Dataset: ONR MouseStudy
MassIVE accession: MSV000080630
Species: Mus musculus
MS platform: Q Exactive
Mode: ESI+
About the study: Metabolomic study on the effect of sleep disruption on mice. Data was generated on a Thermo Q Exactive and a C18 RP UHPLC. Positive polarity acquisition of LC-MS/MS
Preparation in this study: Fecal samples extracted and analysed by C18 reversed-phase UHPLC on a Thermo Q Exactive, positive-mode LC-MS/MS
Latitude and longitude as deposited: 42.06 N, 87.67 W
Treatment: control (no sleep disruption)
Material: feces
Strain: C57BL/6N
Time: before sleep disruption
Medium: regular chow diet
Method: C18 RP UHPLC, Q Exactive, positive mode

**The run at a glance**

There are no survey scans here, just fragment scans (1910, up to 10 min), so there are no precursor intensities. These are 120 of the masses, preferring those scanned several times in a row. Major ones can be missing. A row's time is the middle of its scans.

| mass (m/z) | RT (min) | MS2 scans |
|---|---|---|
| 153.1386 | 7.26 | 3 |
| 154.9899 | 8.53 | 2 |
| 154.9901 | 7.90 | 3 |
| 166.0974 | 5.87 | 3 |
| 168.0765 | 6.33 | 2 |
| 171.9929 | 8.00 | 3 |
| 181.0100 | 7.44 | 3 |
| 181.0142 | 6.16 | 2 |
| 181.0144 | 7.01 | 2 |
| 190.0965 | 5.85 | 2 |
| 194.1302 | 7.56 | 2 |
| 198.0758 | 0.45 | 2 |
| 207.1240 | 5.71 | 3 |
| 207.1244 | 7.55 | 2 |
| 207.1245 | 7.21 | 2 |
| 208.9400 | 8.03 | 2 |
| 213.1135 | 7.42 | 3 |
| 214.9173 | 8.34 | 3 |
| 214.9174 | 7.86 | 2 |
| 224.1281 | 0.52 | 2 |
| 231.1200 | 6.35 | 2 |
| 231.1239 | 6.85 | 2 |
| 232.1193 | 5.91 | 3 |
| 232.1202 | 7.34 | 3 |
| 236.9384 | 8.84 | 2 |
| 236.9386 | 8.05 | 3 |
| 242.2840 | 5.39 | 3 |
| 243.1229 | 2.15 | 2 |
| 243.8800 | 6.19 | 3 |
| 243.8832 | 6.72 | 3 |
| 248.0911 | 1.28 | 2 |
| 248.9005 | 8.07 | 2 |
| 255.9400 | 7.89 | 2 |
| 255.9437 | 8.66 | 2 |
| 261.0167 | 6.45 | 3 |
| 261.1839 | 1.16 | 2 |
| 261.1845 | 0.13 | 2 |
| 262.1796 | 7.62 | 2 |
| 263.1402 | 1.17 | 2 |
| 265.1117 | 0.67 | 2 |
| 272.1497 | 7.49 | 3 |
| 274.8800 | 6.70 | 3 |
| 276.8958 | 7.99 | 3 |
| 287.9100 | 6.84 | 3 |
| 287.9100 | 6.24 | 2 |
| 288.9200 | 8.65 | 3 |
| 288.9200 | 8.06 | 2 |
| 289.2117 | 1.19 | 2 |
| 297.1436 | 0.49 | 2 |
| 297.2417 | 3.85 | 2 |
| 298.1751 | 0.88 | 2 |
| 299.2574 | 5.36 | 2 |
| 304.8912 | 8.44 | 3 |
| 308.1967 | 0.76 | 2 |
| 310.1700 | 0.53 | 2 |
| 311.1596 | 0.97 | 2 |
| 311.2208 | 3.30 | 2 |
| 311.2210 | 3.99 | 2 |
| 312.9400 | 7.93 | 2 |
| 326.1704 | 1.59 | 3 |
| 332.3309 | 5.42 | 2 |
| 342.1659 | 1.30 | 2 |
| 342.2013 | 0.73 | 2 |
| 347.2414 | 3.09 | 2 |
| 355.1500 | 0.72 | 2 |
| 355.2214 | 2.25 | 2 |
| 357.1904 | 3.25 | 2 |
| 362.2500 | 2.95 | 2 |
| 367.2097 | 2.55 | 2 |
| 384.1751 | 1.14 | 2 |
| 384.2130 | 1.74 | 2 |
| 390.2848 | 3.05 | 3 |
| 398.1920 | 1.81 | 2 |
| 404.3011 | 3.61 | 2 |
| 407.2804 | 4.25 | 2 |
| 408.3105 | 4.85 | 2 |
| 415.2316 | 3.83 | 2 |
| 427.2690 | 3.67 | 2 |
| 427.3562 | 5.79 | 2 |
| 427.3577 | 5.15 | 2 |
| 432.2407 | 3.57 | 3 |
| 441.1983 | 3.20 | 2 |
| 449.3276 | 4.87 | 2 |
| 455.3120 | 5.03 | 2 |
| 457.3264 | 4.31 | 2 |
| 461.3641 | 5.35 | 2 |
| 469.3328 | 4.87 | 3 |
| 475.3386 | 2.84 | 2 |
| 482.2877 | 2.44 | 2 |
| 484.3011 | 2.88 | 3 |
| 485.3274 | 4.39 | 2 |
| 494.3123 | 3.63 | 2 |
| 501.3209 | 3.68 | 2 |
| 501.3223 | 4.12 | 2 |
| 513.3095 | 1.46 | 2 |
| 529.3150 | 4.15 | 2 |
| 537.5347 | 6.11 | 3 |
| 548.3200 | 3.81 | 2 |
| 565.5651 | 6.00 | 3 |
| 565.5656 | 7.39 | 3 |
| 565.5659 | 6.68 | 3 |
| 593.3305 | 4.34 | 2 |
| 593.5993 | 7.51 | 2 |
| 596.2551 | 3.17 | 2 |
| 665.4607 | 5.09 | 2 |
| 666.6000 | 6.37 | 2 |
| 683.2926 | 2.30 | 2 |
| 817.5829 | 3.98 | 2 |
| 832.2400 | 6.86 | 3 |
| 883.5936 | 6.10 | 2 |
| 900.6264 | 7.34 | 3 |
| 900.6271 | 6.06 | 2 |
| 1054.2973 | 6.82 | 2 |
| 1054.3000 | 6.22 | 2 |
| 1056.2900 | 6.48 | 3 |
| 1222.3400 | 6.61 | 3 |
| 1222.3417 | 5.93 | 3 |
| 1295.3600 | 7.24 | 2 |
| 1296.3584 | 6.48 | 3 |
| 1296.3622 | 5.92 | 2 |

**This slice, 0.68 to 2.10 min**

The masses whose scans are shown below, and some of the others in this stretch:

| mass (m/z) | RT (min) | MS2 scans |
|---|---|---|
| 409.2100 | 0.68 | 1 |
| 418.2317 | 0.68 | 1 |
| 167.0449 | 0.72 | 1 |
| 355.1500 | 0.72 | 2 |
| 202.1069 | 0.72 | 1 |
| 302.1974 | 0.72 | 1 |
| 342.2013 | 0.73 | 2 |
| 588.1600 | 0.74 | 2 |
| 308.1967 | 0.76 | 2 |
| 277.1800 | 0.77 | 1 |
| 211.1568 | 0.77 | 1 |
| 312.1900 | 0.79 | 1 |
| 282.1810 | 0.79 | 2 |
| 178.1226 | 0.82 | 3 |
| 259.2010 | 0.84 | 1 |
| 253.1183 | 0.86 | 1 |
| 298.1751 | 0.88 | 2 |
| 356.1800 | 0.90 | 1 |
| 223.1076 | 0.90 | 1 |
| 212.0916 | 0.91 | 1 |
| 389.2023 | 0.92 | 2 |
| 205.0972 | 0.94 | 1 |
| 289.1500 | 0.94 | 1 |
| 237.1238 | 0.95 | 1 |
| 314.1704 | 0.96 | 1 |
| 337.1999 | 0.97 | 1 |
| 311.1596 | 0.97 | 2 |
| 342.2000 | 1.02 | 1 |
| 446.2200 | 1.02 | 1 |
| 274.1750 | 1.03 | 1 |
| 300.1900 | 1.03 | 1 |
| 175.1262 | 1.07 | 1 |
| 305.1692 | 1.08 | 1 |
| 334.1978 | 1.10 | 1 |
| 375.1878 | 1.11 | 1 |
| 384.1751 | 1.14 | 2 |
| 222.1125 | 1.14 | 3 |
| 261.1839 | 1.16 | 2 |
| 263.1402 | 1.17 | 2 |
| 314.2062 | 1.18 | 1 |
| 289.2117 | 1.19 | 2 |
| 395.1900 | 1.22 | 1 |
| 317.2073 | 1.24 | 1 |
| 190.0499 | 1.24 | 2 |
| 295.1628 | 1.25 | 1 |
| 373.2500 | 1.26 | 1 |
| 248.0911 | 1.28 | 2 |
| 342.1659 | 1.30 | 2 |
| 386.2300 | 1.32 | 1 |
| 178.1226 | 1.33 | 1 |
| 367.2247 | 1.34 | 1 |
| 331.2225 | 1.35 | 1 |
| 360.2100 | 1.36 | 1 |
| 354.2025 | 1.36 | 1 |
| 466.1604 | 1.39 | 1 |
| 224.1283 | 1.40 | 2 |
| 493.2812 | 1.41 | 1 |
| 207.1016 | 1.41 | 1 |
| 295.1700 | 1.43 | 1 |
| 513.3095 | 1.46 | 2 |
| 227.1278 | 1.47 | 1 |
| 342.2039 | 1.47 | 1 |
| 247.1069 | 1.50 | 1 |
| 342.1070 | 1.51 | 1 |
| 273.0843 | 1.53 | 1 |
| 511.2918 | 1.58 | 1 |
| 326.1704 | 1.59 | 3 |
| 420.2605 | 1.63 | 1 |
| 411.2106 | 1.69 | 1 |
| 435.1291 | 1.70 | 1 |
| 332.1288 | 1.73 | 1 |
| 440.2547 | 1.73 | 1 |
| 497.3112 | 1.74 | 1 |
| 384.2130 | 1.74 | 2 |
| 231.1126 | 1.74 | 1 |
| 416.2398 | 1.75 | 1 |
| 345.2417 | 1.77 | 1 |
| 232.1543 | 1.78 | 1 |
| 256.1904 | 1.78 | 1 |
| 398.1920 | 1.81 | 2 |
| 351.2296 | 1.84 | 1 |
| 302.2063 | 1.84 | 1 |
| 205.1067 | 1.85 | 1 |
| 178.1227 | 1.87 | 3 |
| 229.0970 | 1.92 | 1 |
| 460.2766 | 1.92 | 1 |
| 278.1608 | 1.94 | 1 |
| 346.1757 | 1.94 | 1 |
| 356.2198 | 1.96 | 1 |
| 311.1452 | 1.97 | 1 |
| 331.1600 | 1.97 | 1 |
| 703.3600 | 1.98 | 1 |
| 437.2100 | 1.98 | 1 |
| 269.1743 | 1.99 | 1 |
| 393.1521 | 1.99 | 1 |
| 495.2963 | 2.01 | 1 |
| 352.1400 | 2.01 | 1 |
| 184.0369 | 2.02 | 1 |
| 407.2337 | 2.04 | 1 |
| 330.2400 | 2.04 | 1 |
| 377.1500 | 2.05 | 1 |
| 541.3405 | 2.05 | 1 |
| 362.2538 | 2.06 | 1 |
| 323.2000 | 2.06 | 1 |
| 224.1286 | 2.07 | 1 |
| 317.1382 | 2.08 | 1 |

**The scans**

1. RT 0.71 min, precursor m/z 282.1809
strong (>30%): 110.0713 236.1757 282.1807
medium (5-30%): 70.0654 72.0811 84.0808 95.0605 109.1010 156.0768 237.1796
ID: Likely 3-(1H-imidazol-5-yl)-2-(octanoylamino)propanoic acid, CCCCCCCC(=O)NC(Cc1cnc[nH]1)C(=O)O or a close isomer (C14H23N3O3, [M+H]+). Likely class: Carboxylic acids and derivatives.
Possible structures for C14H23N3O3 [M+H]+ (probability):
3-(1H-imidazol-5-yl)-2-(octanoylamino)propanoic acid, CCCCCCCC(=O)NC(Cc1cnc[nH]1)C(=O)O: 0.21
something else: 0.79
Peaks:
70.0654 C4H8N+
72.0811 C4H10N+
84.0808 C5H10N+
95.0605 C5H7N2+
109.1010 C8H13+
110.0713 C5H8N3+
156.0768 C6H10N3O2+
236.1757 C13H22N3O+ (CH2O2 lost)
282.1807 C14H24N3O3+ precursor

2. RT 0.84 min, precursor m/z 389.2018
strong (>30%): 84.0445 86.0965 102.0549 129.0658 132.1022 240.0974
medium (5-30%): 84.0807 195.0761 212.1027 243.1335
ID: Likely formula C16H28N4O7 ([M+H]+, ion C16H29N4O7+).
Possible structures for C16H28N4O7 [M+H]+ (probability):
Gln-Glu-Ile, CCC(C)C(NC(=O)C(CCC(=O)O)NC(=O)C(N)CCC(N)=O)C(=O)O: 0.06
Glu-Gln-Ile, CCC(C)C(NC(=O)C(CCC(N)=O)NC(=O)C(N)CCC(=O)O)C(=O)O: 0.04
something else: 0.90
Peaks:
84.0445 C4H6NO+
84.0807 C5H10N+
86.0965 C5H12N+
102.0549 C4H8NO2+
129.0658 C5H9N2O2+
132.1022 C6H14NO2+
195.0761 C9H11N2O3+
212.1027 C9H14N3O3+
240.0974 C10H14N3O4+
243.1335 C11H19N2O4+

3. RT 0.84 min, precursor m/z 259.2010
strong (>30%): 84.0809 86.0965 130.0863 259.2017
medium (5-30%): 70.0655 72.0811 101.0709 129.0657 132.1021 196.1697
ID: Likely formula C13H26N2O3 ([M+H]+, ion C13H27N2O3+). Likely class: Carboxylic acids and derivatives.
Peaks:
70.0655 C4H8N+
72.0811 C4H10N+
84.0809 C5H10N+
86.0965 C5H12N+
101.0709 C4H9N2O+
129.0657 C5H9N2O2+
130.0863 C6H12NO2+
132.1021 C6H14NO2+
196.1697 C12H22NO+ (CH5NO2 lost)
259.2017 C13H27N2O3+ precursor

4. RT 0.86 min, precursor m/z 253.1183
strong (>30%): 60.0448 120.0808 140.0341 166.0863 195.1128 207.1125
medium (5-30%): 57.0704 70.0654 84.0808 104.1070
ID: C12H16N2O4, [M+H]+: Ser-phe or an isomer (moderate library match). NC(CO)C(=O)NC(Cc1ccccc1)C(=O)O. Compound class: Organic acids and derivatives / Carboxylic acids and derivatives.
Peaks:
57.0704 C4H9+
60.0448 C2H6NO+
70.0654 C4H8N+
84.0808 C5H10N+
120.0808 C8H10N+
166.0863 C9H12NO2+ (C3H5NO2 lost)
195.1128 C10H15N2O2+ (C2H2O2 lost)
207.1125 C11H15N2O2+ (CH2O2 lost)

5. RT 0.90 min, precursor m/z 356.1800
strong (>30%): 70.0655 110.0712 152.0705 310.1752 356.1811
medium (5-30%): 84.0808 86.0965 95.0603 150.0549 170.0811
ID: The ion is C16H26N3O6+.
Peaks:
70.0655 C4H8N+
84.0808 C5H10N+
86.0965 C5H12N+
95.0603 C5H7N2+
110.0712 C5H8N3+
150.0549 C8H8NO2+
152.0705 C8H10NO2+
170.0811 C8H12NO3+
310.1752 C15H24N3O4+ (CH2O2 lost)
356.1811 C16H26N3O6+ precursor

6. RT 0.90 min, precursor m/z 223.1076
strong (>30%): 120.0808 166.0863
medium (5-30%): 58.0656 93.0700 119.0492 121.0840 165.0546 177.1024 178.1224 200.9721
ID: Likely formula C11H14N2O3 ([M+H]+, ion C11H15N2O3+).
Possible structures for C11H14N2O3 [M+H]+ (probability):
Glycyl-phenylalanine, NCC(=O)NC(Cc1ccccc1)C(=O)O: 0.11
something else: 0.89
Peaks:
58.0656 C3H8N+
93.0700 C7H9+
119.0492 C8H7O+
120.0808 C8H10N+
165.0546 C9H9O3+ (C2H6N2 lost)
166.0863 C9H12NO2+ (C2H3NO lost)
177.1024 C10H13N2O+ (CH2O2 lost)

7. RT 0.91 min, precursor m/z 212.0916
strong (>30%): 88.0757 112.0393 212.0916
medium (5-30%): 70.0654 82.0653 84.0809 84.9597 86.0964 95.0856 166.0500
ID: Likely formula C10H13NO4 ([M+H]+, ion C10H14NO4+).
Peaks:
70.0654 C4H8N+
82.0653 C5H8N+
84.0809 C5H10N+
88.0757 C4H10NO+
95.0856 C7H11+
112.0393 C5H6NO2+
166.0500 C8H8NO3+ (C2H6O lost)
212.0916 C10H14NO4+ precursor

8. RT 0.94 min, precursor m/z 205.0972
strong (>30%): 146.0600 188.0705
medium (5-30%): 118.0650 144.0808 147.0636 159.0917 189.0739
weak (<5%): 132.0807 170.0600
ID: Level 2: Tryptophan | C11H12N2O2 | [M+H]+ | NC(Cc1c[nH]c2ccccc12)C(=O)O The spectrum does not separate it from O=C(O)CNCc1c[nH]c2ccccc12. Compound class: Organoheterocyclic compounds / Indoles and derivatives.
Peaks:
118.0650 C8H8N+ (C3H5NO2 lost)
132.0807 C9H10N+ (C2H3NO2 lost)
144.0808 C10H10N+ (CH3NO2 lost)
146.0600 C9H8NO+ (C2H5NO lost)
159.0917 C10H11N2+ (CH2O2 lost)
170.0600 C11H8NO+ (H2O + NH3 lost)
188.0705 C11H10NO2+ (NH3 lost)

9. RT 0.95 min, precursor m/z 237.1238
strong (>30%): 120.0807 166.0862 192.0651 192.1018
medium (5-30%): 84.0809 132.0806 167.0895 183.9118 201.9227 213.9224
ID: The ion is C12H17N2O3+. Likely class: Carboxylic acids and derivatives.
Possible structures for C12H16N2O3 [M+H]+ (probability):
Ala-phe, CC(N)C(=O)NC(Cc1ccccc1)C(=O)O: 0.29
2-(ethylcarbamoylamino)-3-phenylpropanoic acid, CCNC(=O)NC(Cc1ccccc1)C(=O)O: 0.08
beta-Ala-Phe, NCCC(=O)NC(Cc1ccccc1)C(=O)O: 0.03
something else: 0.60
Peaks:
84.0809 C5H10N+
120.0807 C8H10N+
132.0806 C9H10N+
166.0862 C9H12NO2+ (C3H5NO lost)
192.0651 C10H10NO3+ (C2H7N lost)
192.1018 C11H14NO2+ (CH3NO lost)

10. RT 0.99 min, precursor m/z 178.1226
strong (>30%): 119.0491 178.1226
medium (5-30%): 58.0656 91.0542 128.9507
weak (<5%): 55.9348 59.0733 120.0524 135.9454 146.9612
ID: The ion is C11H16NO+. May be an in-source fragment.
Peaks:
58.0656 C3H8N+
91.0542 C7H7+ (C4H9NO lost)
119.0491 C8H7O+ (C3H9N lost)
178.1226 C11H16NO+ precursor

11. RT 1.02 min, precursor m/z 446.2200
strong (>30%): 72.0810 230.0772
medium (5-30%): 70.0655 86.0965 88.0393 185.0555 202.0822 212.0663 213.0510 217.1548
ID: Likely formula C18H31N5O8 ([M+H]+, ion C18H32N5O8+). Likely class: Polypeptides.
Possible structures for C18H31N5O8 [M+H]+ (probability):
CC(C)C(NC(=O)C(NC(=O)C(CC(N)=O)NC(=O)C(N)CC(=O)O)C(C)C)C(=O)O (in silico): 0.18
something else: 0.82
Peaks:
70.0655 C4H8N+
72.0810 C4H10N+
86.0965 C5H12N+
88.0393 C3H6NO2+
185.0555 C7H9N2O4+
202.0822 C7H12N3O4+
212.0663 C8H10N3O4+
213.0510 C8H9N2O5+
217.1548 C10H21N2O3+
230.0772 C8H12N3O5+

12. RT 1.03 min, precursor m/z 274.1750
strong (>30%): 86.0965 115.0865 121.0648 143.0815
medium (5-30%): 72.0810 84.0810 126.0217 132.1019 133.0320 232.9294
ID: Likely formula C12H23N3O4 ([M+H]+, ion C12H24N3O4+).
Peaks:
72.0810 C4H10N+
84.0810 C5H10N+
86.0965 C5H12N+
115.0865 C5H11N2O+
121.0648 C8H9O+
132.1019 C6H14NO2+
143.0815 C6H11N2O2+

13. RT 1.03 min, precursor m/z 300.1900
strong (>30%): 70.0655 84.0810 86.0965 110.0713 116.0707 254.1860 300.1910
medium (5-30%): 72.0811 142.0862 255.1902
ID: Likely formula C14H25N3O4 ([M+H]+, ion C14H26N3O4+).
Peaks:
70.0655 C4H8N+
72.0811 C4H10N+
84.0810 C5H10N+
86.0965 C5H12N+
110.0713 C5H8N3+
116.0707 C5H10NO2+
142.0862 C7H12NO2+
254.1860 C13H24N3O2+ (CH2O2 lost)
300.1910 C14H26N3O4+ precursor

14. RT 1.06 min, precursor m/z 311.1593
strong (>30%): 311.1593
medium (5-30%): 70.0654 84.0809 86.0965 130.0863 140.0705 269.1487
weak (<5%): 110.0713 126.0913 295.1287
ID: Likely formula C15H22N2O5 ([M+H]+, ion C15H23N2O5+).
Possible structures for C15H22N2O5 [M+H]+ (probability):
COc1cn(CCCCC(NC(C)=O)C(=O)O)c(C)cc1=O (in silico): 0.07
CCc1c(O)c(=O)ccn1CCCCC(NC(C)=O)C(=O)O (in silico): 0.03
something else: 0.90
Peaks:
70.0654 C4H8N+
84.0809 C5H10N+
86.0965 C5H12N+
126.0913 C7H12NO+
130.0863 C6H12NO2+
140.0705 C7H10NO2+
269.1487 C13H21N2O4+ (C2H2O lost)
295.1287 C14H19N2O5+ (CH4 lost)
311.1593 C15H23N2O5+ precursor

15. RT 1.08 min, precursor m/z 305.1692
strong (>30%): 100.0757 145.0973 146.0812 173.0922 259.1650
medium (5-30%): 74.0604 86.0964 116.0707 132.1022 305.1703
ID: Likely formula C13H24N2O6 ([M+H]+, ion C13H25N2O6+). Likely class: Carboxylic acids and derivatives.
Possible structures for C13H24N2O6 [M+H]+ (probability):
CCC(C)C(NC(=O)C(NC(C)C(=O)O)C(C)O)C(=O)O (in silico): 0.05
CCC(C)C(NC(=O)C(C)NC(C(=O)O)C(C)O)C(=O)O (in silico): 0.05
something else: 0.90
Peaks:
74.0604 C3H8NO+
86.0964 C5H12N+
100.0757 C5H10NO+
116.0707 C5H10NO2+
132.1022 C6H14NO2+
145.0973 C6H13N2O2+
146.0812 C6H12NO3+
173.0922 C7H13N2O3+
259.1650 C12H23N2O4+ (CH2O2 lost)
305.1703 C13H25N2O6+ precursor

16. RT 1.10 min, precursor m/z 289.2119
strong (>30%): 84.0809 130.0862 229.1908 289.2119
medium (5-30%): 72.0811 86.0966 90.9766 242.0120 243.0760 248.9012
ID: Likely formula C14H28N2O4 ([M+H]+, ion C14H29N2O4+). Likely class: Carboxylic acids and derivatives.
Peaks:
72.0811 C4H10N+
84.0809 C5H10N+
86.0966 C5H12N+
130.0862 C6H12NO2+
229.1908 C12H25N2O2+ (C2H4O2 lost)
289.2119 C14H29N2O4+ precursor

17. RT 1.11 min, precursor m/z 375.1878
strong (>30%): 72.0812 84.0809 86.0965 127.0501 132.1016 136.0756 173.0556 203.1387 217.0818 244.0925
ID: Likely formula C15H26N4O7 ([M+H]+, ion C15H27N4O7+).
Peaks:
72.0812 C4H10N+
84.0809 C5H10N+
86.0965 C5H12N+
127.0501 C5H7N2O2+
132.1016 C6H14NO2+
136.0756 C8H10NO+
173.0556 C6H9N2O4+
203.1387 C9H19N2O3+
217.0818 C8H13N2O5+
244.0925 C9H14N3O5+

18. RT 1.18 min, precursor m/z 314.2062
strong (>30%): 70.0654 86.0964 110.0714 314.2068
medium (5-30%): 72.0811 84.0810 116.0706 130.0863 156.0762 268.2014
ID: The ion is C15H28N3O4+.
Peaks:
70.0654 C4H8N+
72.0811 C4H10N+
84.0810 C5H10N+
86.0964 C5H12N+
110.0714 C5H8N3+
116.0706 C5H10NO2+
130.0863 C6H12NO2+
156.0762 C6H10N3O2+
268.2014 C14H26N3O2+ (CH2O2 lost)
314.2068 C15H28N3O4+ precursor

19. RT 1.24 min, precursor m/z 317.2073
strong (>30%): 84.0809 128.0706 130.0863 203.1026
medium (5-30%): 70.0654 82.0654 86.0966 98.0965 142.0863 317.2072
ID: Likely formula C15H28N2O5 ([M+H]+, ion C15H29N2O5+). Likely class: Carboxylic acids and derivatives.
Peaks:
70.0654 C4H8N+
82.0654 C5H8N+
84.0809 C5H10N+
86.0966 C5H12N+
98.0965 C6H12N+
128.0706 C6H10NO2+
130.0863 C6H12NO2+
142.0863 C7H12NO2+
203.1026 C8H15N2O4+
317.2072 C15H29N2O5+ precursor

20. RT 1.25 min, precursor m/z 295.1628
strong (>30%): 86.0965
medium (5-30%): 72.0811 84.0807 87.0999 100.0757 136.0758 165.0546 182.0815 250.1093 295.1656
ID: Likely formula C15H22N2O4 ([M+H]+, ion C15H23N2O4+).
Possible structures for C15H22N2O4 [M+H]+ (probability):
H-Leu-Tyr-OH, CC(C)CC(N)C(=O)NC(Cc1ccc(O)cc1)C(=O)O: 0.20
Ile-Tyr, CCC(C)C(N)C(=O)NC(Cc1ccc(O)cc1)C(=O)O: 0.03
something else: 0.77
Peaks:
72.0811 C4H10N+
84.0807 C5H10N+
86.0965 C5H12N+
100.0757 C5H10NO+
136.0758 C8H10NO+
165.0546 C9H9O3+
182.0815 C9H12NO3+
250.1093 C13H16NO4+ (C2H7N lost)
295.1656 C15H23N2O4+ precursor

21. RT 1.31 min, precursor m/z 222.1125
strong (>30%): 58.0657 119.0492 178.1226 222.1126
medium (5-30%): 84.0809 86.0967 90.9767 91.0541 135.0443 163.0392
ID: The ion is C12H16NO3+.
Possible structures for C12H16NO3 [M]+ (probability):
C[N+](C)(C)CC(=O)c1ccc(C(=O)O)cc1 (in silico): 0.09
C[N+](C)(C)C(C(=O)O)C(=O)c1ccccc1 (in silico): 0.07
something else: 0.84
Peaks:
58.0657 C3H8N+
84.0809 C5H10N+
86.0967 C5H12N+
91.0541 C7H7+
119.0492 C8H7O+
135.0443 C8H7O2+ (C4H9NO lost)
163.0392 C9H7O3+ (C3H9N lost)
178.1226 C11H16NO+ (CO2 lost)
222.1126 C12H16NO3+ precursor

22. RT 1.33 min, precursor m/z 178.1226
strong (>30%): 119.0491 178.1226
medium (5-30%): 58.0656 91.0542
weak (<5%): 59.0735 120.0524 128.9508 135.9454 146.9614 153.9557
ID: The ion is C11H16NO+. Likely class: Benzene and substituted derivatives.
Possible structures for C11H16NO [M]+ (probability):
(3-formylphenyl)methyl-trimethylazanium, C[N+](C)(C)Cc1cccc(C=O)c1: 0.18
(2-formylphenyl)methyl-trimethylazanium, C[N+](C)(C)Cc1ccccc1C=O: 0.18
trimethyl(phenacyl)azanium, C[N+](C)(C)CC(=O)c1ccccc1: 0.16
(4-formylphenyl)methyl-trimethylazanium, C[N+](C)(C)Cc1ccc(C=O)cc1: 0.04
something else: 0.44
Peaks:
58.0656 C3H8N+
91.0542 C7H7+ (C4H9NO lost)
119.0491 C8H7O+ (C3H9N lost)
178.1226 C11H16NO+ precursor

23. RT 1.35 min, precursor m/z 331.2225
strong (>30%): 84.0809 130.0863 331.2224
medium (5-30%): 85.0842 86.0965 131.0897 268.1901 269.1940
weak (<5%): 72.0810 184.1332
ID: Likely formula C16H30N2O5 ([M+H]+, ion C16H31N2O5+). Likely class: Carboxylic acids and derivatives.
Possible structures for C16H30N2O5 [M+H]+ (probability):
NC(CCCCNC(=O)CCCCCCCCC(=O)O)C(=O)O (in silico): 0.12
NCCCCC(NC(=O)CCCCCCCCC(=O)O)C(=O)O (in silico): 0.07
something else: 0.81
Peaks:
84.0809 C5H10N+
86.0965 C5H12N+
130.0863 C6H12NO2+
184.1332 C10H18NO2+
268.1901 C15H26NO3+ (CH5NO2 lost)
331.2224 C16H31N2O5+ precursor

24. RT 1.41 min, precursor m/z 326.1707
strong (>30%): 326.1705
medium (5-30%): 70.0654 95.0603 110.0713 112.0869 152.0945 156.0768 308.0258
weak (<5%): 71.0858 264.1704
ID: Likely formula C15H23N3O5 ([M+H]+, ion C15H24N3O5+).
Possible structures for C15H23N3O5 [M+H]+ (probability):
O=C(O)CCCCCCCC(=O)NC(Cc1cnc[nH]1)C(=O)O (in silico): 0.15
something else: 0.85
Peaks:
70.0654 C4H8N+
71.0858 C5H11+
95.0603 C5H7N2+
110.0713 C5H8N3+
112.0869 C5H10N3+
156.0768 C6H10N3O2+
264.1704 C14H22N3O2+ (CH2O3 lost)
326.1705 C15H24N3O5+ precursor

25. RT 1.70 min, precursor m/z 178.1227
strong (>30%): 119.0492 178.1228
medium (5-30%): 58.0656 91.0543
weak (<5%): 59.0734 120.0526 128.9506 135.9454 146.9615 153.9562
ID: The ion is C11H16NO+. Likely class: Benzene and substituted derivatives.
Possible structures for C11H16NO [M]+ (probability):
(3-formylphenyl)methyl-trimethylazanium, C[N+](C)(C)Cc1cccc(C=O)c1: 0.34
(2-formylphenyl)methyl-trimethylazanium, C[N+](C)(C)Cc1ccccc1C=O: 0.27
trimethyl(phenacyl)azanium, C[N+](C)(C)CC(=O)c1ccccc1: 0.16
(4-formylphenyl)methyl-trimethylazanium, C[N+](C)(C)Cc1ccc(C=O)cc1: 0.04
something else: 0.19
Peaks:
58.0656 C3H8N+
91.0543 C7H7+ (C4H9NO lost)
119.0492 C8H7O+ (C3H9N lost)
178.1228 C11H16NO+ precursor

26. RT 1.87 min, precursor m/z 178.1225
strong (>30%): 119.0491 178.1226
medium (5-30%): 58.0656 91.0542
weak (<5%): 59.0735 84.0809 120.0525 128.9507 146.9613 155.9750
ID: The ion is C11H16NO+. Likely class: Benzene and substituted derivatives.
Possible structures for C11H16NO [M]+ (probability):
(3-formylphenyl)methyl-trimethylazanium, C[N+](C)(C)Cc1cccc(C=O)c1: 0.34
(2-formylphenyl)methyl-trimethylazanium, C[N+](C)(C)Cc1ccccc1C=O: 0.27
trimethyl(phenacyl)azanium, C[N+](C)(C)CC(=O)c1ccccc1: 0.16
(4-formylphenyl)methyl-trimethylazanium, C[N+](C)(C)Cc1ccc(C=O)cc1: 0.04
something else: 0.19
Peaks:
58.0656 C3H8N+
91.0542 C7H7+ (C4H9NO lost)
119.0491 C8H7O+ (C3H9N lost)
178.1226 C11H16NO+ precursor

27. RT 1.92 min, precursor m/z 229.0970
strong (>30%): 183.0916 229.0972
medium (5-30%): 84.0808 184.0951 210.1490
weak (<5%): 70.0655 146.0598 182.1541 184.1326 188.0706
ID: Best ion formula, uncertain: C13H13N2O2+.
Possible structures for C13H12N2O2 [M+H]+ (probability):
CC1=NC(C(=O)O)Cc2c1[nH]c1ccccc21: 0.32
something else: 0.68
Peaks:
70.0655 C4H8N+
146.0598 C9H8NO+ (C4H5NO lost)
183.0916 C12H11N2+ (CH2O2 lost)
188.0706 C11H10NO2+ (C2H3N lost)
229.0972 C13H13N2O2+ precursor

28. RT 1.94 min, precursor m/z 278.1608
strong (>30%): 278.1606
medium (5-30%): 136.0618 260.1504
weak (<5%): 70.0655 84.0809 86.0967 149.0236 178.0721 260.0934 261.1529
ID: Losses from the precursor: H2O to 260.1504. Ranked ion formulas (unconfirmed): C12H24NO6+, score 0.76. If right, neutral C12H23NO6, [M+H]+. Under C12H24NO6+: assigned product ions: 260.1504 C12H22NO5+, 178.0721 C6H12NO5+, 149.0236 C8H5O3+, 136.0618 C4H10NO4+, 86.0967 C5H12N+, 84.0809 C5H10N+, 70.0655 C4H8N+. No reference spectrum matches.

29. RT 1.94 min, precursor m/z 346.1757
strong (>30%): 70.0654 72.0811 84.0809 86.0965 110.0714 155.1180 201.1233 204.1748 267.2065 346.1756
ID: Best ion formula, uncertain: C18H24N3O4+.
Peaks:
70.0654 C4H8N+
72.0811 C4H10N+
84.0809 C5H10N+
86.0965 C5H12N+
110.0714 C5H8N3+
155.1180 C8H15N2O+
201.1233 C9H17N2O3+
204.1748 C14H22N+
346.1756 C18H24N3O4+ precursor

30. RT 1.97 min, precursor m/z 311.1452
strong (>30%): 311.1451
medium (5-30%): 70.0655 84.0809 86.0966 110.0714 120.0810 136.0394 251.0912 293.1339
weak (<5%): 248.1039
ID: Best ion formula, uncertain: C12H19N6O4+. The call may need more than this one scan.
Peaks:
70.0655 C4H8N+
84.0809 C5H10N+
86.0966 C5H12N+
110.0714 C5H8N3+
120.0810 C8H10N+
136.0394 C7H6NO2+
293.1339 C12H17N6O3+ (H2O lost)
311.1451 C12H19N6O4+ precursor

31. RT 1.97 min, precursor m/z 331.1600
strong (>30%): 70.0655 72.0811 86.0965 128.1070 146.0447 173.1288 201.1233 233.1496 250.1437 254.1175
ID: By mass alone: 86.0965 C5H12N+, 72.0811 C4H10N+, 70.0655 C4H8N+. No formula scored well. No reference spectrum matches.

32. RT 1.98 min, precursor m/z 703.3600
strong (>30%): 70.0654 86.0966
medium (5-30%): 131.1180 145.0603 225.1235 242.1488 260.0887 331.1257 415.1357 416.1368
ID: By mass alone: 86.0966 C5H12N+, 70.0654 C4H8N+. No formula scored well. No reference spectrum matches.

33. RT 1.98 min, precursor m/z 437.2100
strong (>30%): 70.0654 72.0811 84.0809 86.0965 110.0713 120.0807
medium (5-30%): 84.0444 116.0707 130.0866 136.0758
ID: By mass alone: 120.0807 C8H10N+, 116.0707 C5H10NO2+, 86.0965 C5H12N+, 84.0809 C5H10N+, 84.0444 C4H6NO+, 72.0811 C4H10N+, 70.0654 C4H8N+. Ranked ion formulas (unconfirmed): C22H33N2O5S+, score 0.13. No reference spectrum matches.

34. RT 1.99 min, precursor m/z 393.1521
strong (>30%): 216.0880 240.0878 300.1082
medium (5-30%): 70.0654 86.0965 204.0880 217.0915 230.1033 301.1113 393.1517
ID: [M+H]+ of C16H20N6O6; best candidate, uncertain: COC(=O)NC(C(=O)OC)C(O)Cc1c(C)nc2n(C)c3nc[nH]c3c(=O)n12.
Possible structures for C16H20N6O6 [M+H]+ (probability):
COC(=O)NC(C(=O)OC)C(O)Cc1c(C)nc2n(C)c3nc[nH]c3c(=O)n12: 0.65
COC(=O)NC(CC(O)c1c(C)nc2n(C)c3nc[nH]c3c(=O)n12)C(=O)OC (in silico): 0.03
something else: 0.32
Peaks:
70.0654 C4H8N+
86.0965 C5H12N+
300.1082 C14H14N5O3+ (C2H7NO3 lost)
393.1517 C16H21N6O6+ precursor

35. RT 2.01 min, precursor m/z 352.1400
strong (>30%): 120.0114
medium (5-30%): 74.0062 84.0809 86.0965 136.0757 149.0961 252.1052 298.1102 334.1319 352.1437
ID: Best ion formula, uncertain: C14H26NO7S+.
Peaks:
74.0062 C2H4NS+
84.0809 C5H10N+
86.0965 C5H12N+
120.0114 C3H6NO2S+
136.0757 C8H10NO+
149.0961 C10H13O+
252.1052 C13H18NO2S+
298.1102 C14H20NO4S+ (3 H2O lost)
334.1319 C14H24NO6S+ (H2O lost)
352.1437 C14H26NO7S+ precursor

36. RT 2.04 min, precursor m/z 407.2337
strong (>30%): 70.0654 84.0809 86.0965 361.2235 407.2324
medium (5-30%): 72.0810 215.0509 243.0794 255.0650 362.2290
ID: By mass alone: 86.0965 C5H12N+, 84.0809 C5H10N+, 72.0810 C4H10N+, 70.0654 C4H8N+. No formula scored well. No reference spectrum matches.

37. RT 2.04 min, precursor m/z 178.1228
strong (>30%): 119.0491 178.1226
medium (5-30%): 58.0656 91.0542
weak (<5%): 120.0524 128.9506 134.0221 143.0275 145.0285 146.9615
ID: The ion is C11H16NO+.
Possible structures for C11H16NO [M]+ (probability):
(3-formylphenyl)methyl-trimethylazanium, C[N+](C)(C)Cc1cccc(C=O)c1: 0.34
(2-formylphenyl)methyl-trimethylazanium, C[N+](C)(C)Cc1ccccc1C=O: 0.27
trimethyl(phenacyl)azanium, C[N+](C)(C)CC(=O)c1ccccc1: 0.16
(4-formylphenyl)methyl-trimethylazanium, C[N+](C)(C)Cc1ccc(C=O)cc1: 0.04
something else: 0.19
Peaks:
58.0656 C3H8N+
91.0542 C7H7+ (C4H9NO lost)
119.0491 C8H7O+ (C3H9N lost)
178.1226 C11H16NO+ precursor

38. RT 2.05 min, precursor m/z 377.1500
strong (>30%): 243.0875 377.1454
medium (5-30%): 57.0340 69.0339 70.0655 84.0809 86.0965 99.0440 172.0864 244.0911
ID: By mass alone: 86.0965 C5H12N+, 84.0809 C5H10N+, 70.0655 C4H8N+, 57.0340 C3H5O+. No formula scored well. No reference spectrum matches.

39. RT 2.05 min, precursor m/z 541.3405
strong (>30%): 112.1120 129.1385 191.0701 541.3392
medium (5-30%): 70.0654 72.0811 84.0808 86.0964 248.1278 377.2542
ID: Likely formula C30H44N4O5 ([M+H]+, ion C30H45N4O5+).
Peaks:
70.0654 C4H8N+
72.0811 C4H10N+
84.0808 C5H10N+
86.0964 C5H12N+
112.1120 C7H14N+
129.1385 C7H17N2+
191.0701 C11H11O3+
248.1278 C14H18NO3+
377.2542 C20H33N4O3+
541.3392 C30H45N4O5+ precursor

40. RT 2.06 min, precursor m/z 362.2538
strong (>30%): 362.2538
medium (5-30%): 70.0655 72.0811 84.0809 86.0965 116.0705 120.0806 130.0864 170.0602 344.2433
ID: Losses from the precursor: H2O to 344.2433. Ranked ion formulas (unconfirmed): C18H36NO6+, score 0.90. If right, neutral C18H35NO6, [M+H]+. Under C18H36NO6+: fragment formulas: 344.2433 C18H34NO5+, 130.0864 C6H12NO2+, 120.0806 C8H10N+, 116.0705 C5H10NO2+, 86.0965 C5H12N+, 84.0809 C5H10N+, 72.0811 C4H10N+, 70.0655 C4H8N+. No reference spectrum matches.

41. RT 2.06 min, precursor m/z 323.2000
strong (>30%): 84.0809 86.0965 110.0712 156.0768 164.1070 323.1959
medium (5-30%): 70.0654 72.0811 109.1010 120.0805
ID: By mass alone: 120.0805 C8H10N+, 109.1010 C8H13+, 86.0965 C5H12N+, 84.0809 C5H10N+, 72.0811 C4H10N+, 70.0654 C4H8N+. No formula scored well. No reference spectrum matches.

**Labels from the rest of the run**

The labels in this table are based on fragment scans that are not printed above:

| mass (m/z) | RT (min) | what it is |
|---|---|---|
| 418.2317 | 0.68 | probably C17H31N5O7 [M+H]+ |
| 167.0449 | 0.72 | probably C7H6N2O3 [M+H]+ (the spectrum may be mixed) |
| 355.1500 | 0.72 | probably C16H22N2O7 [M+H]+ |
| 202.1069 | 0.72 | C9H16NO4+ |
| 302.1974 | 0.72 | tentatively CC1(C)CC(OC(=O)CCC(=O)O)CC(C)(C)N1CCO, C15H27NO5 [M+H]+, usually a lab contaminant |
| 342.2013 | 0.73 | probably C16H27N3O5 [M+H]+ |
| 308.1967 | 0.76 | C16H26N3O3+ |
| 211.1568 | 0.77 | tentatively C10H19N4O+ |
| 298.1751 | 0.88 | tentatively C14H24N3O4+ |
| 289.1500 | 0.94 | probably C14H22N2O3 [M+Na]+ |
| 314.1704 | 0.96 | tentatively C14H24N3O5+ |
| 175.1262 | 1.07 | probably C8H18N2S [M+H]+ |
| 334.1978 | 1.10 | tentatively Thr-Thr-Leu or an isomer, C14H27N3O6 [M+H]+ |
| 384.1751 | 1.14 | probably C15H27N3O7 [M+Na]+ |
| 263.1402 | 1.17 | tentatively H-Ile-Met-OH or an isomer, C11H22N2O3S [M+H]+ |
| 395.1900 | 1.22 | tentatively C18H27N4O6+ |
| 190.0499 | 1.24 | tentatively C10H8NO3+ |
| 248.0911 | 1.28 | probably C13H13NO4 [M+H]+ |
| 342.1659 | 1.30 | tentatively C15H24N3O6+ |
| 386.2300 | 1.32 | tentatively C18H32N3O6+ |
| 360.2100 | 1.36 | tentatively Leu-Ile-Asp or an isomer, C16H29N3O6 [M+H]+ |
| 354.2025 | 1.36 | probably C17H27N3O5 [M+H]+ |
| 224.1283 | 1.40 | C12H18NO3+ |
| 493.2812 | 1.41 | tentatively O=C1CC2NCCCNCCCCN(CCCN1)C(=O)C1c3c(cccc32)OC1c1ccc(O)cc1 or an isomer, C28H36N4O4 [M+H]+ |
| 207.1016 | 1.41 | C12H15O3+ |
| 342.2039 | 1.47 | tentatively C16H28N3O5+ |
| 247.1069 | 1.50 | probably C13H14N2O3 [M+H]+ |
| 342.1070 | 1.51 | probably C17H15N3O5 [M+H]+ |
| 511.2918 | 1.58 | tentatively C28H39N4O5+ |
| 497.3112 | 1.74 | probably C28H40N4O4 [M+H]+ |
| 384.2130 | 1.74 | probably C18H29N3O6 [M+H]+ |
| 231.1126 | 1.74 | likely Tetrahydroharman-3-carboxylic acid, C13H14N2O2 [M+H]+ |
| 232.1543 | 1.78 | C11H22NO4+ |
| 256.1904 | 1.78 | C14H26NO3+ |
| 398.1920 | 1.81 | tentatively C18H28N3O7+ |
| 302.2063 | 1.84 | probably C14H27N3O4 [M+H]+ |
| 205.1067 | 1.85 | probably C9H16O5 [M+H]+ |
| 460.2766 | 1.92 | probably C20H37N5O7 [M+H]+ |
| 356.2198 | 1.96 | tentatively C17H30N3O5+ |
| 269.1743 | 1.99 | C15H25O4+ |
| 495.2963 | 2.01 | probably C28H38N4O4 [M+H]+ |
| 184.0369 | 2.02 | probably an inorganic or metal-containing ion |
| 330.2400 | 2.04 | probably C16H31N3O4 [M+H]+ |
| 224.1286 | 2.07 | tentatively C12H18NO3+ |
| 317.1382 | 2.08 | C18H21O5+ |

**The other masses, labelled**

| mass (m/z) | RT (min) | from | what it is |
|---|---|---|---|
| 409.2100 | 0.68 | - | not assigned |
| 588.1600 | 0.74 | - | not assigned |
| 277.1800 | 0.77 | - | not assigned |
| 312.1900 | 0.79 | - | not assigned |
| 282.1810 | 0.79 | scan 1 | likely 3-(1H-imidazol-5-yl)-2-(octanoylamino)propanoic acid or an isomer, C14H23N3O3 [M+H]+ |
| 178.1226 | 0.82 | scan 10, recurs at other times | C11H16NO+ (perhaps background, or a peak's tail) |
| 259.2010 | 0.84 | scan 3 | probably C13H26N2O3 [M+H]+ |
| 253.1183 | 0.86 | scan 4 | tentatively Ser-phe or an isomer, C12H16N2O4 [M+H]+ |
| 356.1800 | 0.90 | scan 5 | C16H26N3O6+ |
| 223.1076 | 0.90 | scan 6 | probably C11H14N2O3 [M+H]+ |
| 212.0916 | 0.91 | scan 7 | probably C10H13NO4 [M+H]+ |
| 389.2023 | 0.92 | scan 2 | probably C16H28N4O7 [M+H]+ |
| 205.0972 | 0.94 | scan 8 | putatively Tryptophan or an isomer, C11H12N2O2 [M+H]+ |
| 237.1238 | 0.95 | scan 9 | C12H17N2O3+ |
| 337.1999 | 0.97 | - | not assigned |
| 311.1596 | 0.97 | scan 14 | probably C15H22N2O5 [M+H]+ |
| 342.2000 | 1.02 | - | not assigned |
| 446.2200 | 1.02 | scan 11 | probably C18H31N5O8 [M+H]+ |
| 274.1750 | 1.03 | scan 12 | probably C12H23N3O4 [M+H]+ |
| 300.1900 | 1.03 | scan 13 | probably C14H25N3O4 [M+H]+ |
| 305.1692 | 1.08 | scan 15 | probably C13H24N2O6 [M+H]+ |
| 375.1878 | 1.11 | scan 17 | probably C15H26N4O7 [M+H]+ |
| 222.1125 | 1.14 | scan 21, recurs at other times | C12H16NO3+ (perhaps background, or a peak's tail) |
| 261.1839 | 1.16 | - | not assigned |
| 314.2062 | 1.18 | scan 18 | C15H28N3O4+ |
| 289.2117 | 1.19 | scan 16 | probably C14H28N2O4 [M+H]+ |
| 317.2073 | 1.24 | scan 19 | probably C15H28N2O5 [M+H]+ |
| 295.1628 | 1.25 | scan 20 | probably C15H22N2O4 [M+H]+ |
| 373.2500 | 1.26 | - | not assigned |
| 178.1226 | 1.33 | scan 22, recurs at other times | C11H16NO+ (perhaps background, or a peak's tail) |
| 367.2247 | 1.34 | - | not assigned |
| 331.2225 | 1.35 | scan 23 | probably C16H30N2O5 [M+H]+ |
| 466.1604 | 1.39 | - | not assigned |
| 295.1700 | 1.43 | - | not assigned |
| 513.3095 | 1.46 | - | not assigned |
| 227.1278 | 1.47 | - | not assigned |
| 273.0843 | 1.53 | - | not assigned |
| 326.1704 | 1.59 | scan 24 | probably C15H23N3O5 [M+H]+ |
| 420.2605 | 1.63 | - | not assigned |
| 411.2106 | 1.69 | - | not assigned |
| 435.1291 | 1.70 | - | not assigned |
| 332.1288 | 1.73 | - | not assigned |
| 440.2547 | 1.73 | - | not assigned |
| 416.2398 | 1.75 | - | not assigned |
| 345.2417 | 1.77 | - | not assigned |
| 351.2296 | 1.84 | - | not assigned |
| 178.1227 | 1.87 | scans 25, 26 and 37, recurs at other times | C11H16NO+ (perhaps background, or a peak's tail) |
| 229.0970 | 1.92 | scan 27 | tentatively C13H13N2O2+ |
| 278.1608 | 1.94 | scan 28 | not assigned |
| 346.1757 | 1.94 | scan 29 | tentatively C18H24N3O4+ |
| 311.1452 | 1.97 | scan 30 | tentatively C12H19N6O4+ |
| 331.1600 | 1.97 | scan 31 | not assigned |
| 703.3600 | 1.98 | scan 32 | not assigned |
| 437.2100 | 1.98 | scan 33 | not assigned |
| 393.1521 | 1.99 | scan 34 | tentatively COC(=O)NC(C(=O)OC)C(O)Cc1c(C)nc2n(C)c3nc[nH]c3c(=O)n12, C16H20N6O6 [M+H]+ |
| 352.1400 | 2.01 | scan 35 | tentatively C14H26NO7S+ |
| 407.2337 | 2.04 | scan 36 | not assigned |
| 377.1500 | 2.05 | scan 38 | not assigned |
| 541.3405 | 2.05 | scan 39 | probably C30H44N4O5 [M+H]+ |
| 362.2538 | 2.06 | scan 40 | not assigned |
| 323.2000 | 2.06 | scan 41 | not assigned |